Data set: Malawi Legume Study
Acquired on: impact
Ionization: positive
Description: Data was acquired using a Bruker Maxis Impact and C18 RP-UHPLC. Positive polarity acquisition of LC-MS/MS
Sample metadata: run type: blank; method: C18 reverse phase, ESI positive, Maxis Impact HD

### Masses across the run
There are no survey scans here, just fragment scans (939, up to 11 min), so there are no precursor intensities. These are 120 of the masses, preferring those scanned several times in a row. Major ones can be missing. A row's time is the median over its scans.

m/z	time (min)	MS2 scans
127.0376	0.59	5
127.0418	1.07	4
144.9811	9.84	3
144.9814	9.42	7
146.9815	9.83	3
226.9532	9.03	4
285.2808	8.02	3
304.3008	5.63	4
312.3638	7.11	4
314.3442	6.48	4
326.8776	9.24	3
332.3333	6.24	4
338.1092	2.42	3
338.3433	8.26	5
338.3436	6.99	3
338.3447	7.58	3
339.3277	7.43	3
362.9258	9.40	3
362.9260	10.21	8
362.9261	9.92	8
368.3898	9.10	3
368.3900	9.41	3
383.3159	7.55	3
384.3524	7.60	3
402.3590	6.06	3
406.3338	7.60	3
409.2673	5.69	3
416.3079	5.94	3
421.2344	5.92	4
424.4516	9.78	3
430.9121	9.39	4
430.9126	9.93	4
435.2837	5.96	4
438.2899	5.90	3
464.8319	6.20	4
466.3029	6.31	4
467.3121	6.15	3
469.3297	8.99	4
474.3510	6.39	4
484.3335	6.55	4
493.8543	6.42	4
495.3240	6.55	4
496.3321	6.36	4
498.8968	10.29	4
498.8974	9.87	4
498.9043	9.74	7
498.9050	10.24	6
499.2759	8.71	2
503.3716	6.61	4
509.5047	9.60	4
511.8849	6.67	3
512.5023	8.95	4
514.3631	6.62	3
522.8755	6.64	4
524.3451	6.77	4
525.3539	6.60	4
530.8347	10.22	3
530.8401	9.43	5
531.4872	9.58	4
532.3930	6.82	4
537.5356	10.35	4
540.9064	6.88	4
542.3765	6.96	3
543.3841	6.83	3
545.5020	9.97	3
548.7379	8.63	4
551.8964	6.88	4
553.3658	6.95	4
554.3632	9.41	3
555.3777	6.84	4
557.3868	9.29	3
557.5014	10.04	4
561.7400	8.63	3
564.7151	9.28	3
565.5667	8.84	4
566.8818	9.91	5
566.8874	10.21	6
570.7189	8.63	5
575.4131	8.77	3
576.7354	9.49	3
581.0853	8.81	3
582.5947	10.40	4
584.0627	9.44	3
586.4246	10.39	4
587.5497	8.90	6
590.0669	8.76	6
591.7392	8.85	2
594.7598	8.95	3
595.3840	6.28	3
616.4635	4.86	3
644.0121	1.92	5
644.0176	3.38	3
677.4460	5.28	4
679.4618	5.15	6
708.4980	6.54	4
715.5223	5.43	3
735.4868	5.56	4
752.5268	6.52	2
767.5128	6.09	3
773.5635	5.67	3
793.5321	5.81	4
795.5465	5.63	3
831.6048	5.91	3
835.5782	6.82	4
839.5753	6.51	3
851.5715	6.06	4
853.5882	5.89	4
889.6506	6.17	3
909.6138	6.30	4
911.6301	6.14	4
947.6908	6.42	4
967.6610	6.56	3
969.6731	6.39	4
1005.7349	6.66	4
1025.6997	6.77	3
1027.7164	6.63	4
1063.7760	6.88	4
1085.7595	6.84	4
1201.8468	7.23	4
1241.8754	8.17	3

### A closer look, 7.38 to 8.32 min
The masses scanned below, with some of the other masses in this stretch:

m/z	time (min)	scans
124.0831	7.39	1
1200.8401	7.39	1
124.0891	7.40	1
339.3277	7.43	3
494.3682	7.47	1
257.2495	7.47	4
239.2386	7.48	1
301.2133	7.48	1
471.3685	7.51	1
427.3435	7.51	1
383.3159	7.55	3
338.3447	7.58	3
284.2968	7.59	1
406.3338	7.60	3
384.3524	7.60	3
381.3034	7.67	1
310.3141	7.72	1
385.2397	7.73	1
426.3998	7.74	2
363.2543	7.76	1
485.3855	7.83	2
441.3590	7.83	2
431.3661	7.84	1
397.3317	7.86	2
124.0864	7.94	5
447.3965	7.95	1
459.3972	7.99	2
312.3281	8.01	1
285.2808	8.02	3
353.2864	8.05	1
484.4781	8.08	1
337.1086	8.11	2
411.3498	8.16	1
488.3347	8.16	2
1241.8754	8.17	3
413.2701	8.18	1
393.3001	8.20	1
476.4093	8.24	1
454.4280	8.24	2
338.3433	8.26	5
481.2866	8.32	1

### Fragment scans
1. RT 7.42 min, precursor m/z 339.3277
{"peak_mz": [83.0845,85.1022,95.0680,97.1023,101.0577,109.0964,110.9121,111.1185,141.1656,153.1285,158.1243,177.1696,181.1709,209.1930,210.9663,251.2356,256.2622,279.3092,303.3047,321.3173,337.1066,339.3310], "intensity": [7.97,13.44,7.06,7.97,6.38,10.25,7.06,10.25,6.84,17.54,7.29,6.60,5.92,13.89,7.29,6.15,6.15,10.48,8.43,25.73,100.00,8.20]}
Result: Precursor loses H2O to 321.3173. Fragments: 321.3173 C22H41O+, 303.3047 C22H39+, 153.1285 C10H17O+, 85.1022 C6H13+. Best ion formula, uncertain: C22H43O2+. Much of the strong signal is not assigned to this ion.

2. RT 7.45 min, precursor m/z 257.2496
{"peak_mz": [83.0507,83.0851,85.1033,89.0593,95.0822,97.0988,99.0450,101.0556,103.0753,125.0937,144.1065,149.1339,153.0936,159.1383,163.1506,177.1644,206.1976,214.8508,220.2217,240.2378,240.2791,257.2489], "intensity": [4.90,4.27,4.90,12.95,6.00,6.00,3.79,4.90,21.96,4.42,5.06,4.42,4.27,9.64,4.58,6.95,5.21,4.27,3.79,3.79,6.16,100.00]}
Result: Assigned ions: 177.1644 C13H21+, 159.1383 C9H19O2+, 103.0753 C5H11O2+. Ion C16H33O2+, likely [M+H]+ of C16H32O2; structure open.

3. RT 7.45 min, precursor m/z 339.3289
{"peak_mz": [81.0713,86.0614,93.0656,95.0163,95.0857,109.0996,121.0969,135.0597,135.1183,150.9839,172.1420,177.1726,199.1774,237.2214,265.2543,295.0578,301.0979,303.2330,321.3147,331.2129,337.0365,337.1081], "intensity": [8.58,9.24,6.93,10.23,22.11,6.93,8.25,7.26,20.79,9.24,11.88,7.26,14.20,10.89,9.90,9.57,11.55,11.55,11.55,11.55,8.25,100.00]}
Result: Composition C22H43O2+; not identified further. This scan alone may not settle the call. Much of the strong signal is not assigned to this ion.

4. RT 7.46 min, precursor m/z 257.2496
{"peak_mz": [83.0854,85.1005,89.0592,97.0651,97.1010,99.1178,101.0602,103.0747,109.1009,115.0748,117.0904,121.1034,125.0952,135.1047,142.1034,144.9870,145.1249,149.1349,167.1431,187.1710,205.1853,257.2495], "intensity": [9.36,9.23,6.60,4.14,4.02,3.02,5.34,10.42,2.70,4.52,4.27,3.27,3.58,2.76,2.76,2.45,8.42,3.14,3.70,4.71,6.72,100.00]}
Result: Assigned product ions: 103.0747 C5H11O2+, 101.0602 C5H9O2+, 85.1005 C6H13+, 83.0854 C6H11+. Best ion formula, uncertain: C16H33O2+. (p = 0.85) Likely class: Fatty Acyls.

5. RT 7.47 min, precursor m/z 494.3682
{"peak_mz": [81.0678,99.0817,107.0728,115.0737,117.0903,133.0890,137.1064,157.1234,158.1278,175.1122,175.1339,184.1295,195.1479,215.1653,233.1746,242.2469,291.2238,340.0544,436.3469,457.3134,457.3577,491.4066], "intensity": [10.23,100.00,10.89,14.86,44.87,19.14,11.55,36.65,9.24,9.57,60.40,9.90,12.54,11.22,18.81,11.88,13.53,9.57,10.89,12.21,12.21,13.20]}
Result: Low-mass fragments fit 157.1234 C9H17O2+, 99.0817 C6H11O+. No confident formula. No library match.

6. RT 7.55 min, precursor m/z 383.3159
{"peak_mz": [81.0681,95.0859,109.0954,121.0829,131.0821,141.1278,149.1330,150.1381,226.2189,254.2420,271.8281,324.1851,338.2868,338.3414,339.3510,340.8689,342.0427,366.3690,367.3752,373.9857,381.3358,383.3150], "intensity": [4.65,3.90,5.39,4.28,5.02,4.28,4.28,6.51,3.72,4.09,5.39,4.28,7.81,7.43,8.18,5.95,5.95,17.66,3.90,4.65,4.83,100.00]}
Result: Low-mass fragments fit 149.1330 C11H17+, 95.0859 C7H11+. No confident formula. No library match.

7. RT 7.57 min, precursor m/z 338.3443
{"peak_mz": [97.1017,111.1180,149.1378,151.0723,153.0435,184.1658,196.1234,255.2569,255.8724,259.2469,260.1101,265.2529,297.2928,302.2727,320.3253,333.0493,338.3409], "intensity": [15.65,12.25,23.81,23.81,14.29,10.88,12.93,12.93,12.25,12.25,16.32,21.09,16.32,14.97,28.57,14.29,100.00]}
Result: Best ion formula, uncertain: C22H44NO+. This scan alone may not settle the call.

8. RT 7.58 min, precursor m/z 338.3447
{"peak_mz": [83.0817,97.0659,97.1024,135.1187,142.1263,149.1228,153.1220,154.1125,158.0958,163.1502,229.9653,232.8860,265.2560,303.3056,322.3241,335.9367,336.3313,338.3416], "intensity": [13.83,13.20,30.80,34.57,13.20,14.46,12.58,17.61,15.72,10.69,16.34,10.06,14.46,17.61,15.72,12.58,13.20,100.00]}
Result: Precursor loses H2O + NH3 to 303.3056. Best ion formula, uncertain: C22H44NO+. This scan alone may not settle the call.

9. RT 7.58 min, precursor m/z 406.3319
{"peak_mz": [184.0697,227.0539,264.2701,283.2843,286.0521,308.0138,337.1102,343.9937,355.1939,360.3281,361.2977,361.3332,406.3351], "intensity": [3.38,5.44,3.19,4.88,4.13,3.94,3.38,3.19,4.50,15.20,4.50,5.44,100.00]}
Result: Precursor loses CH2O2 to 360.3281. Fragments: 360.3281 C24H42NO+, 264.2701 C18H34N+. Composition C25H44NO3+; not identified further.

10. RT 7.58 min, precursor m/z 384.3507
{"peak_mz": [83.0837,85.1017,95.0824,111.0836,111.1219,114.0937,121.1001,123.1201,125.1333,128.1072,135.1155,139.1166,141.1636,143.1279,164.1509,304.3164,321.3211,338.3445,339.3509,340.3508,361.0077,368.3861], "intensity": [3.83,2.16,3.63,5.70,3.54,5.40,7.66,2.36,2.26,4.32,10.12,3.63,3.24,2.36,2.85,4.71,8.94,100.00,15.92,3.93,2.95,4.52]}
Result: Precursor loses CH2O2 to 338.3445. Composition C23H46NO3+; not identified further. This scan alone may not settle the call. (p = 0.96)

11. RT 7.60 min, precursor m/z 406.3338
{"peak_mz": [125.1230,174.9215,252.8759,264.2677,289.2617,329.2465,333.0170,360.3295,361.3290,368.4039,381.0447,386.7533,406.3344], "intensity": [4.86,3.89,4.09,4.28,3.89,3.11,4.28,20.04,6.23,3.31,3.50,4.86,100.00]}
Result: Precursor loses CH2O2 to 360.3295. Composition C25H44NO3+; not identified further. This scan alone may not settle the call.

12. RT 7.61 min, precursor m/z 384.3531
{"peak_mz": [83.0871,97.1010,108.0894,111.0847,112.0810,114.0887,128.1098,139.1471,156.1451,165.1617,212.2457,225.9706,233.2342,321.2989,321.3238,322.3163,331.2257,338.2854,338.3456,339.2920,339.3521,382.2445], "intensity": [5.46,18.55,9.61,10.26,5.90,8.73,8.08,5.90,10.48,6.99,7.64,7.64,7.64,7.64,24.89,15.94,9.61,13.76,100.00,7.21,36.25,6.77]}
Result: Precursor loses CH2O2 to 338.3456. Low-mass fragments fit 139.1471 C10H19+, 97.1010 C7H13+. No confident formula. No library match.

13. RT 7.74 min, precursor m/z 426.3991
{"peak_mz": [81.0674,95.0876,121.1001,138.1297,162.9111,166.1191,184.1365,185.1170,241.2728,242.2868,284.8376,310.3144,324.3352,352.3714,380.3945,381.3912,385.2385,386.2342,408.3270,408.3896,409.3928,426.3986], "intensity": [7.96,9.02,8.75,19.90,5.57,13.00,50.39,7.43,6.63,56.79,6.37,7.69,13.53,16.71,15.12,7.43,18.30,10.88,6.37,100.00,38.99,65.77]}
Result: Precursor loses H2O to 408.3896, CH2O2 to 380.3945. No confident formula. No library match.

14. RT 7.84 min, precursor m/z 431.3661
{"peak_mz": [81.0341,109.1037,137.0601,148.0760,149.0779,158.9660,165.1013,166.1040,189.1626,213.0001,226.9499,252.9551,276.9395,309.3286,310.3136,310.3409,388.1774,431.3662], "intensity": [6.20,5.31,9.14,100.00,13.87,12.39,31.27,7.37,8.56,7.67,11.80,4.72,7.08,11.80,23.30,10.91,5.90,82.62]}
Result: Candidate ion formulas, none certain: C27H47N2O2+, score 0.09. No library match.

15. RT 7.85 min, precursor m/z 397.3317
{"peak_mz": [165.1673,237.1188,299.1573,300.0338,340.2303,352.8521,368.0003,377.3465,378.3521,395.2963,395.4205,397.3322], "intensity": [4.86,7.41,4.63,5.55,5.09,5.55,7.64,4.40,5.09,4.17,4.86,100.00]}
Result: Best ion formula, uncertain: C24H45O4+. This ion alone may not settle the call.

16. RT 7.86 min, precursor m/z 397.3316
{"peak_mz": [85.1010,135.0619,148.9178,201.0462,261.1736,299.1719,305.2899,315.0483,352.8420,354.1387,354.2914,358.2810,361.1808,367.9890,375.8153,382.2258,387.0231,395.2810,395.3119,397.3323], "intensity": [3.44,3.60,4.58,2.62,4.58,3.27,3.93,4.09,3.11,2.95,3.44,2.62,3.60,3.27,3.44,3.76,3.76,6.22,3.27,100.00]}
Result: Best ion formula, uncertain: C24H45O4+. This ion alone may not settle the call.

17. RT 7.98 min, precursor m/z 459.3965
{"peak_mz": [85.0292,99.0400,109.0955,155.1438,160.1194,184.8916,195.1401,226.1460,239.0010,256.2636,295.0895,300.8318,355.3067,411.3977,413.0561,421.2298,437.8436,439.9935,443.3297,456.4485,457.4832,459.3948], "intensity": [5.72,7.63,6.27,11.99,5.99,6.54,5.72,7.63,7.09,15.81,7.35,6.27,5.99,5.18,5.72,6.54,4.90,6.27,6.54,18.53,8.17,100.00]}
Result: Low-mass fragments fit 155.1438 C10H19O+, 85.0292 C4H5O2+. No confident formula. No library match.

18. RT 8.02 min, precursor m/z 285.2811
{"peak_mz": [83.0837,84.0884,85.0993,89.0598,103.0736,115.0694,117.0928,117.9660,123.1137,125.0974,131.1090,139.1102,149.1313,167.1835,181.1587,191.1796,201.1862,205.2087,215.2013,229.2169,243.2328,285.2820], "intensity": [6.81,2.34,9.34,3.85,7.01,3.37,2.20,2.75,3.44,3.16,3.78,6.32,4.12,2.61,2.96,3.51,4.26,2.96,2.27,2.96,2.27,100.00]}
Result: Precursor loses C3H6 to 243.2328, C4H8 to 229.2169. Low-mass fragments fit 89.0598 C4H9O2+. Often a marker: 89.0598 (polyethylene glycol unit); isomers are possible. No confident formula. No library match.

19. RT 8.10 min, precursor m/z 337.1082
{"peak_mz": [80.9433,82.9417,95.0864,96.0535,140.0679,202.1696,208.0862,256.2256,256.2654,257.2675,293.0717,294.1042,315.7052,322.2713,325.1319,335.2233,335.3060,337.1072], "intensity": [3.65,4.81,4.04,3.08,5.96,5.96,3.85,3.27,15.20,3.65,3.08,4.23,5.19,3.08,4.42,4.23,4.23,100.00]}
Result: Precursor loses HNCO to 294.1042. Low-mass fragments fit 95.0864 C7H11+. No confident formula. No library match.

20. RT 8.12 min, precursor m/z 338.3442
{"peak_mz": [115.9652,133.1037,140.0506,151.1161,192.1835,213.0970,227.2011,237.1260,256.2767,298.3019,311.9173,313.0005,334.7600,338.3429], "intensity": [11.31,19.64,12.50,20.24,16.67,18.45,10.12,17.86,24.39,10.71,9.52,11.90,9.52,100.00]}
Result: Best ion formula, uncertain: C22H44NO+. This scan alone may not settle the call.

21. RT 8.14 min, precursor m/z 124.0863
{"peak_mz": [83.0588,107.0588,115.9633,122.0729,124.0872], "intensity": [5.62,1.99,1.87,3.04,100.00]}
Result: Precursor loses NH3 to 107.0588. Composition C6H10N3+; not identified further. This scan alone may not settle the call.

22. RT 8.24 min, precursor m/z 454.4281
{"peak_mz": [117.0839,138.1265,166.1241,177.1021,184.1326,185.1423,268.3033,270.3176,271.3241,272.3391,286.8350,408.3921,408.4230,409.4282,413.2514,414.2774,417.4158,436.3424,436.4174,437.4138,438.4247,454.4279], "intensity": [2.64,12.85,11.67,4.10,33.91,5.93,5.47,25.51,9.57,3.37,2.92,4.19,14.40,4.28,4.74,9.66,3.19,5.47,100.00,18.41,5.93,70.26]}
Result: Precursor loses H2O to 436.4174, CH2O2 to 408.4230. Fragment formulas: 436.4174 C28H54NO2+, 184.1326 C10H18NO2+. Tentatively 10-(octadecylamino)-10-oxodecanoic acid, CCCCCCCCCCCCCCCCCCNC(=O)CCCCCCCCC(=O)O or a related isomer (C28H55NO3, [M+H]+). (p = 0.65)

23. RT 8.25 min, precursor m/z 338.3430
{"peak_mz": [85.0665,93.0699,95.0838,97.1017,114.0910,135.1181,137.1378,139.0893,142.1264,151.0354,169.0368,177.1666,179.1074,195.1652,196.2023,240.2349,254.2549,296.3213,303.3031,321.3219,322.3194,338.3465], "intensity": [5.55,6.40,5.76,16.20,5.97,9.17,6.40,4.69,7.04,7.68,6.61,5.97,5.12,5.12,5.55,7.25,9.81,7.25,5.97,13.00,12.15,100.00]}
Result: Low-mass fragments fit 135.1181 C10H15+, 97.1017 C7H13+, 93.0699 C7H9+. No confident formula. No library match.

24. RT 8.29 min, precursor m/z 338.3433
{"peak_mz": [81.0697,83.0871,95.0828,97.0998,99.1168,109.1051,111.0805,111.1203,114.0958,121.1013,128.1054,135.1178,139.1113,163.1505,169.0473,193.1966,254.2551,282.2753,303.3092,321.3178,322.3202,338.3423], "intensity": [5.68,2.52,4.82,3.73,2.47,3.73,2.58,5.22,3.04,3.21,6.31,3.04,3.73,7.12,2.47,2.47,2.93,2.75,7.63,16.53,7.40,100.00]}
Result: Precursor loses NH3 to 321.3178. Fragments: 321.3178 C22H41O+, 139.1113 C9H15O+, 81.0697 C6H9+. Ion C22H44NO+, likely [M+H]+ of C22H43NO; structure open.

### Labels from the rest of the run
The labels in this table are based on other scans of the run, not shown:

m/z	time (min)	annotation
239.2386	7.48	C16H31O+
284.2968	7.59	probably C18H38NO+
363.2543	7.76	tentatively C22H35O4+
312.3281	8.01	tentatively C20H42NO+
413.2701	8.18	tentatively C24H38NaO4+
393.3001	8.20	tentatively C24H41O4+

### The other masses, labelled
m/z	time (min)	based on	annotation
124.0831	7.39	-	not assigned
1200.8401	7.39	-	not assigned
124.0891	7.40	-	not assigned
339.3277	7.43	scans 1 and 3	tentatively C22H43O2+ (the spectrum may be mixed)
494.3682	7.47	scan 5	not assigned
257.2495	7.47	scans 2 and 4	probably C16H32O2 [M+H]+
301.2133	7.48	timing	probably [M+2Na-H]+ of the molecule that gives 257.2495 (C16H32O2)
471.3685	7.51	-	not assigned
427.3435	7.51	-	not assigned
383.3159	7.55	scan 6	not assigned
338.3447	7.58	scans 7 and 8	tentatively C22H44NO+
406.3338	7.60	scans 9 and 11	probably C25H44NO3+
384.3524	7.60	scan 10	probably C23H46NO3+
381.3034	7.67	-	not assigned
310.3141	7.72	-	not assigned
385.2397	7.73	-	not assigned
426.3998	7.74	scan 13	not assigned
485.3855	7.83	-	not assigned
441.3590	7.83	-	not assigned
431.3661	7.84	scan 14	not assigned
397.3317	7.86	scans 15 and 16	tentatively C24H45O4+
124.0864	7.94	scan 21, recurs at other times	probably C6H10N3+ (perhaps background, or a peak's tail)
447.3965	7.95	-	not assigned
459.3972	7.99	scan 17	not assigned
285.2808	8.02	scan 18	not assigned
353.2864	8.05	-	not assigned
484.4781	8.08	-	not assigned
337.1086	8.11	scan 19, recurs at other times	not assigned (perhaps background, or a peak's tail)
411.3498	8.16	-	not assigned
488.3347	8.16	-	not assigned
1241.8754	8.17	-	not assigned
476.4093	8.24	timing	probably [M+Na]+ of the molecule that gives 454.4280 (tentatively 10-(octadecylamino)-10-oxodecanoic acid or an isomer), usually a lab contaminant
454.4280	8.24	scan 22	tentatively 10-(octadecylamino)-10-oxodecanoic acid or an isomer, C28H55NO3 [M+H]+, usually a lab contaminant
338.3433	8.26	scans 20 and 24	probably C22H43NO [M+H]+
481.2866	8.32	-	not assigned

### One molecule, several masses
- At 7.47 min, 2 masses probably come from one molecule, C16H32O2: 257.2495 [M+H]+ and 301.2133 [M+2Na-H]+.
- At 8.24 min, 2 masses probably come from one molecule, tentatively 10-(octadecylamino)-10-oxodecanoic acid or an isomer (C28H55NO3), usually a lab contaminant: 454.4280 [M+H]+ and 476.4093 [M+Na]+.